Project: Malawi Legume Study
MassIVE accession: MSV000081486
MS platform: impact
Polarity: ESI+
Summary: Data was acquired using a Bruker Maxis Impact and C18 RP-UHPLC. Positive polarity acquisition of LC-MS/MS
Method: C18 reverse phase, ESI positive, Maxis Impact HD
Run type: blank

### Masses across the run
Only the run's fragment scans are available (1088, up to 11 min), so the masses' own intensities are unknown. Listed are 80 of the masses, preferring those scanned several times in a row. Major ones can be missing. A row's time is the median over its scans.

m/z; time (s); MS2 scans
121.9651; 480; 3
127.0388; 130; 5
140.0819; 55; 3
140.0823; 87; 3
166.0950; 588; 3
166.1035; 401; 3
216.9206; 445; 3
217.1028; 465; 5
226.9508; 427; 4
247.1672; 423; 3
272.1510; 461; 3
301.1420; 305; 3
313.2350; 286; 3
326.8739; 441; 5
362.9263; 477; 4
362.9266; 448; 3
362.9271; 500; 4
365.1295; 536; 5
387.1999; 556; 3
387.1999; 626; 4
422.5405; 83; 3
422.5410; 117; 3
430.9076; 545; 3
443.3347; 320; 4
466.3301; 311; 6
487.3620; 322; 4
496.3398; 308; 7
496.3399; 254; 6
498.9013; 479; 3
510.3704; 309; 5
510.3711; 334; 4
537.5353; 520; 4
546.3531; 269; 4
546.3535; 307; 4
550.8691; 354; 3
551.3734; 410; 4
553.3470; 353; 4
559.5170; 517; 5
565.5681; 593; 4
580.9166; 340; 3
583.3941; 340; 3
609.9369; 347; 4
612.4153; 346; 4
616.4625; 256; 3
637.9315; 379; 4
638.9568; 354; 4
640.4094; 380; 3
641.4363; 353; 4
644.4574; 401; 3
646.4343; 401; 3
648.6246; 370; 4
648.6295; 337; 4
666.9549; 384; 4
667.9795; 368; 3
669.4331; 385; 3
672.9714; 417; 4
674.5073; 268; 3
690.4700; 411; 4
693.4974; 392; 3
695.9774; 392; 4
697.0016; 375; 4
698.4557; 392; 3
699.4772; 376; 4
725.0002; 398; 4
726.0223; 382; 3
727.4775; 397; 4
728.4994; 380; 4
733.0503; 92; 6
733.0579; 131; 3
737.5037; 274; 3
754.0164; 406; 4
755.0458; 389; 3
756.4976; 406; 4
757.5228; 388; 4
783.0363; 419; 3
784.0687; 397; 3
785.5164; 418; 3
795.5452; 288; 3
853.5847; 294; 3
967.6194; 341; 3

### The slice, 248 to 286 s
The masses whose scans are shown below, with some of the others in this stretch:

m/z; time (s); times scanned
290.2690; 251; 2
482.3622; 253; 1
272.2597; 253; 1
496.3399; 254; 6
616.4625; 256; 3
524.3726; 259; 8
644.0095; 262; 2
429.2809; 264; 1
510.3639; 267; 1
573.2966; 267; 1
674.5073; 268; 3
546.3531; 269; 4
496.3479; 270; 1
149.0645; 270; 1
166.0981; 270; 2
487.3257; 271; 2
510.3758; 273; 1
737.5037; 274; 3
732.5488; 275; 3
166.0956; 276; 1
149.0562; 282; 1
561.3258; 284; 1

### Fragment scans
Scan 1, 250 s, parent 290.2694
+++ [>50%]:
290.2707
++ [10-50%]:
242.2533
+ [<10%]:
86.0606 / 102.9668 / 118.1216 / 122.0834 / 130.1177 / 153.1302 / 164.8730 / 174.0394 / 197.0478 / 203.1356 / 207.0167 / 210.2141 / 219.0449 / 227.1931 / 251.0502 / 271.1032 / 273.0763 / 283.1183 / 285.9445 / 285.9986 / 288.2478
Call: Small ions: 118.1216 C6H16NO+, 86.0606 C4H8NO+. No formula scored well. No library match.

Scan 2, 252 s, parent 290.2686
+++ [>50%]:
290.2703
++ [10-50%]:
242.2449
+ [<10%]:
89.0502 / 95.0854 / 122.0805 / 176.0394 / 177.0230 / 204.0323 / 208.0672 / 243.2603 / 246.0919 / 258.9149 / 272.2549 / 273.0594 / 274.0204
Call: Ion formula probably C16H36NO3+. The call may need more than this one scan.

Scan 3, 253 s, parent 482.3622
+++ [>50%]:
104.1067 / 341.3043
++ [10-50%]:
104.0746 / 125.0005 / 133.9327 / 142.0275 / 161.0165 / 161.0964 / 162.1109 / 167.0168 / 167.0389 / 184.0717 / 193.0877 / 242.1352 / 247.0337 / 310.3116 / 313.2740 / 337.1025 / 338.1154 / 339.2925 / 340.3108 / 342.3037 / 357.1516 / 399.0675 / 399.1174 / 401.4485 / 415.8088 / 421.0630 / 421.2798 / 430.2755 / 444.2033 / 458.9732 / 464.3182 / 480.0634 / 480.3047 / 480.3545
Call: Small ions: 104.1067 C5H14NO+. Commonly read as 104.1067 (choline), though other structures fit. No formula scored well. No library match.

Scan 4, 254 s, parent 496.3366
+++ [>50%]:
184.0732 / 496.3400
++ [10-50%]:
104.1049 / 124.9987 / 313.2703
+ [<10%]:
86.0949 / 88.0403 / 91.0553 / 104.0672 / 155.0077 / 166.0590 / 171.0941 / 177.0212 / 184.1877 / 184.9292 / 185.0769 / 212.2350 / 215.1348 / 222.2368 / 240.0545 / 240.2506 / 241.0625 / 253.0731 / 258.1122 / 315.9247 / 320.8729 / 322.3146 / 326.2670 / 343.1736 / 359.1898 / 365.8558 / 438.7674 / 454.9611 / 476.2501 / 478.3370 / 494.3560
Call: Composition C24H51NO7P+; not identified further. Class: Glycerophospholipids. A better scan would help confirm this.
Annotated peaks: 496.3400 = C24H51NO7P+ (precursor) | 326.2670 = C19H36NO3+ | 241.0625 = C11H14O4P+ | 184.0732 = C5H15NO4P+ | 124.9987 = C2H6O4P+

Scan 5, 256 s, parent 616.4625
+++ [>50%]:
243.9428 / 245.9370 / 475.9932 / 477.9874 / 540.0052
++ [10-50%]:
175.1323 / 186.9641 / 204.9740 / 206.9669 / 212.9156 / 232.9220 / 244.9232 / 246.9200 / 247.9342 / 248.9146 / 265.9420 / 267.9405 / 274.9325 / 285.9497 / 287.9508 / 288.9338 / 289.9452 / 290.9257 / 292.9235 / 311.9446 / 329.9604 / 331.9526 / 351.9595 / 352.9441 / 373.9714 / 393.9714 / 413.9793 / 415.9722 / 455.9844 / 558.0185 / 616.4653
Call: Ion formula probably C30H66NO11+. The call may need more than this one scan. Some main peaks are unassigned, so the spectrum may be mixed.

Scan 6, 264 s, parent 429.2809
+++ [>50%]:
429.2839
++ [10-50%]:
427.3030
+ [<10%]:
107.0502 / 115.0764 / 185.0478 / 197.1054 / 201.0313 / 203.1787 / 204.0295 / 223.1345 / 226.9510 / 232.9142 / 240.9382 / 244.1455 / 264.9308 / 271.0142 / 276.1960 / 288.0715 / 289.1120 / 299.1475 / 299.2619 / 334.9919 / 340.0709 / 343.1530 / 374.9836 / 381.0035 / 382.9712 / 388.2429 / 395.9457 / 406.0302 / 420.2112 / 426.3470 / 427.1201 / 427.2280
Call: Small ions: 115.0764 C6H11O2+, 107.0502 C7H7O+. No formula scored well. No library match.

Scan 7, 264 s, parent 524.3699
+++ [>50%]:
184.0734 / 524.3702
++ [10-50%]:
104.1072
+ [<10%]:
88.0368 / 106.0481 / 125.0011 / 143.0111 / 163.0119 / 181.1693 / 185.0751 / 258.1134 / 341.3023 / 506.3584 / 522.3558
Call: Level 3: LPC 18:0 | C26H54NO7P | [M+H]+.
Annotated peaks: 524.3702 = C26H55NO7P+ (precursor) | 506.3584 = C26H53NO6P+ loss of H2O | 184.0734 = C5H15NO4P+ | 125.0011 = C2H6O4P+ | 104.1072 = C5H14NO+

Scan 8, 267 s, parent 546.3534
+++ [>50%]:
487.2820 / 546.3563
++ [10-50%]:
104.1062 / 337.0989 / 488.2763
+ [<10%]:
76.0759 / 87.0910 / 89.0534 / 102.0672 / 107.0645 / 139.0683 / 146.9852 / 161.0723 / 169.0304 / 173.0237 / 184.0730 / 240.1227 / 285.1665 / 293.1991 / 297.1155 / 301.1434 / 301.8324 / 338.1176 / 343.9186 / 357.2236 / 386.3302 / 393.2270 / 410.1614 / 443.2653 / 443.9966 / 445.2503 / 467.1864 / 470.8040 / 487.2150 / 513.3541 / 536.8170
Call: Likely the lipid LPC 18:0 (C26H54NO7P, [M+Na]+).
Annotated peaks: 546.3563 = C26H54NNaO7P+ (precursor) | 488.2763 = C22H44NNaO7P+ loss of C4H10 | 487.2820 = C23H45NaO7P+ loss of C3H9N | 301.1434 = C11H26O7P+ | 146.9852 = C4H4O4P+ | 104.1062 = C5H14NO+ | 76.0759 = C3H10NO+

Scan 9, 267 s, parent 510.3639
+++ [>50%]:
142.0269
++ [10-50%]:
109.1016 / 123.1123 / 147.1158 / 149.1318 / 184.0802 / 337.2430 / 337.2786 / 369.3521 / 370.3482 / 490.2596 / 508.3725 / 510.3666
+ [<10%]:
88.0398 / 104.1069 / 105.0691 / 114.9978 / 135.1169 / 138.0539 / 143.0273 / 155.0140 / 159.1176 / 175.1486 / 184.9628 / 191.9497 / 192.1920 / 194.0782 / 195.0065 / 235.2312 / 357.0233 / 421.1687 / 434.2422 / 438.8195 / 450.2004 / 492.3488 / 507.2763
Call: Small ions: 159.1176 C12H15+, 135.1169 C10H15+, 109.1016 C8H13+, 104.1069 C5H14NO+, 88.0398 C3H6NO2+. No formula scored well. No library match.

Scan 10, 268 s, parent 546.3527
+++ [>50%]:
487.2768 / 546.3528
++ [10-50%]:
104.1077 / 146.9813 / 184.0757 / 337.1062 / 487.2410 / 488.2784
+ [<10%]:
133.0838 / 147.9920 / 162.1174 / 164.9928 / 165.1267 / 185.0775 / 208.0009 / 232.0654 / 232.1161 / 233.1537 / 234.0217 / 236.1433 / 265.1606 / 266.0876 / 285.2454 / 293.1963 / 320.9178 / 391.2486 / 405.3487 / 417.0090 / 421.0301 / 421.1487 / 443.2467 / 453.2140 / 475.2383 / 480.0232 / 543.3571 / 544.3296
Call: Likely the lipid LPC 18:0 (C26H54NO7P, [M+Na]+).
Annotated peaks: 546.3528 = C26H54NNaO7P+ (precursor) | 487.2768 = C23H45NaO7P+ loss of C3H9N | 405.3487 = C23H50O3P+ loss of C3H4NNaO4 | 265.1606 = C19H21O+ | 236.1433 = C17H18N+ | 233.1537 = C15H21O2+ | 185.0775 = C7H14NaO4+ | 184.0757 = C12H10NO+ | 165.1267 = C11H17O+ | 164.9928 = C2H7NaO5P+ | 146.9813 = C2H5NaO4P+ | 104.1077 = C5H14NO+

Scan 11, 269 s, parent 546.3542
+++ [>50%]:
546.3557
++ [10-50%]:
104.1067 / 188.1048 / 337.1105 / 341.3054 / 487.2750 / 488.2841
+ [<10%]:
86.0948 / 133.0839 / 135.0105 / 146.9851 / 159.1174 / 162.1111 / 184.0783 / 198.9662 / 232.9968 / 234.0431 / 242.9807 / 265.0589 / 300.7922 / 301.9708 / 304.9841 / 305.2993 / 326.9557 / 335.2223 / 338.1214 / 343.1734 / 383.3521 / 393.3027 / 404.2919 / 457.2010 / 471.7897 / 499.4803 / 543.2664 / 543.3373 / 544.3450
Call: Composition C26H54NNaO7P+; not identified further.

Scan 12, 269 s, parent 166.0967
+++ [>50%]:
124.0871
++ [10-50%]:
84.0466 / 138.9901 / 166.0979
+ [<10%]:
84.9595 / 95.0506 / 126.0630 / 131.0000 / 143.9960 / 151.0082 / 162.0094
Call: Ion formula probably C8H12N3O+. A better scan would help confirm this.
Annotated peaks: 166.0979 = C8H12N3O+ (precursor) | 124.0871 = C6H10N3+ loss of C2H2O

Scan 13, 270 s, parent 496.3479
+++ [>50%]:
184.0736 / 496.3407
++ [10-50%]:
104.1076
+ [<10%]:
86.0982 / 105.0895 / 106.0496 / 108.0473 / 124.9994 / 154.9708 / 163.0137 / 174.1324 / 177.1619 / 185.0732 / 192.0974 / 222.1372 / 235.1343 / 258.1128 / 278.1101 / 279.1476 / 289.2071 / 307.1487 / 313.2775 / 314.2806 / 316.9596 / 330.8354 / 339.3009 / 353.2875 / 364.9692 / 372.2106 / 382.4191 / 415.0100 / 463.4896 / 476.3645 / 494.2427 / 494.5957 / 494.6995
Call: Small ions: 106.0496 C3H8NO3+, 104.1076 C5H14NO+. Commonly read as 104.1076 (choline), though other structures fit. No formula scored well. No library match.

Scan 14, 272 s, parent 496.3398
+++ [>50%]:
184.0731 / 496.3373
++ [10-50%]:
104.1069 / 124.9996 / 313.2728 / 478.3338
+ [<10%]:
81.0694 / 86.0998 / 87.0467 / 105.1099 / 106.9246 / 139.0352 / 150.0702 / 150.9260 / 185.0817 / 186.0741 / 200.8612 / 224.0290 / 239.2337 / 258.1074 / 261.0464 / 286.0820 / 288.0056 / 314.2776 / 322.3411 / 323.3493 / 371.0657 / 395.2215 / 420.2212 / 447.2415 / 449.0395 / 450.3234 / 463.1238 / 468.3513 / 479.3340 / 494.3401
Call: Lipid: LPC 16:0 (C24H50NO7P, [M+H]+). Branching and the place of the chain on the backbone are not determined.
Annotated peaks: 496.3373 = C24H51NO7P+ (precursor) | 395.2215 = C18H36O7P+ loss of C6H15N | 313.2728 = C19H37O3+ loss of C5H14NO4P | 185.0817 = C9H13O4+ | 184.0731 = C5H15NO4P+ | 124.9996 = C2H6O4P+ | 104.1069 = C5H14NO+

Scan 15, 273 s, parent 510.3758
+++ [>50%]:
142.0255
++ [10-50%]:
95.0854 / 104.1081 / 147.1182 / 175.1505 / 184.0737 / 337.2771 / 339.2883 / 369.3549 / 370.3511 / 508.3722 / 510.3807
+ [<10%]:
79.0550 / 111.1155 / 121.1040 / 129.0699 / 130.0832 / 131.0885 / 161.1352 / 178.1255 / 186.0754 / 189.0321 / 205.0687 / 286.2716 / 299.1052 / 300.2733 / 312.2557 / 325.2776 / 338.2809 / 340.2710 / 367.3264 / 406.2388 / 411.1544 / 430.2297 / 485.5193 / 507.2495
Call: Mass differences fit C2H8NO4P to 369.3549. Small ions: 129.0699 C10H9+, 104.1081 C5H14NO+, 95.0854 C7H11+, 79.0550 C6H7+. Commonly read as 104.1081 (choline), though other structures fit. No formula scored well. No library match.

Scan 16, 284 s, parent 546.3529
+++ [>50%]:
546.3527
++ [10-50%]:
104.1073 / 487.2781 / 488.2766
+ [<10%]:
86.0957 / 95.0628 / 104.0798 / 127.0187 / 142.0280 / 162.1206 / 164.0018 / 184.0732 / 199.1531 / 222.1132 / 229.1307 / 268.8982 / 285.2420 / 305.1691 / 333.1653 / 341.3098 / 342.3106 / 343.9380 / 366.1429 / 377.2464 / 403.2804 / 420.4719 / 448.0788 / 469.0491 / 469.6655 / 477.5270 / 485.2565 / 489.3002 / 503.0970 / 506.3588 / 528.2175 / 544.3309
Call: Likely the lipid LPC 18:0 (C26H54NO7P, [M+Na]+).
Annotated peaks: 546.3527 = C26H54NNaO7P+ (precursor) | 488.2766 = C22H44NNaO7P+ loss of C4H10 | 487.2781 = C23H45NaO7P+ loss of C3H9N | 377.2464 = C19H38O5P+ loss of C7H16NNaO2 | 285.2420 = C17H33O3+ | 222.1132 = C12H16NO3+ | 104.1073 = C5H14NO+ | 86.0957 = C5H12N+

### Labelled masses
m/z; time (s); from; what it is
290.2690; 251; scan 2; tentatively C16H36NO3+
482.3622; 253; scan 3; unknown
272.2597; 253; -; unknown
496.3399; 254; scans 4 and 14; LPC 16:0, C24H50NO7P [M+H]+
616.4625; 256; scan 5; tentatively C30H66NO11+ (the spectrum may be mixed)
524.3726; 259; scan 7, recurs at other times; LPC 18:0, C26H54NO7P [M+H]+ (perhaps background, or a peak's tail)
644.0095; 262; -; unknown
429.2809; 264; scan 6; unknown
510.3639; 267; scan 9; unknown
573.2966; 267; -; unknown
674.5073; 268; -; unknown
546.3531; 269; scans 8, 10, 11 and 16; likely LPC 18:0, C26H54NO7P [M+Na]+
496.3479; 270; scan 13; unknown
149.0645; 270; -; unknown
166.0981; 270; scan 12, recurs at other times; tentatively C8H12N3O+ (perhaps background, or a peak's tail)
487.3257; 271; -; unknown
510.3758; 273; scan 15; unknown
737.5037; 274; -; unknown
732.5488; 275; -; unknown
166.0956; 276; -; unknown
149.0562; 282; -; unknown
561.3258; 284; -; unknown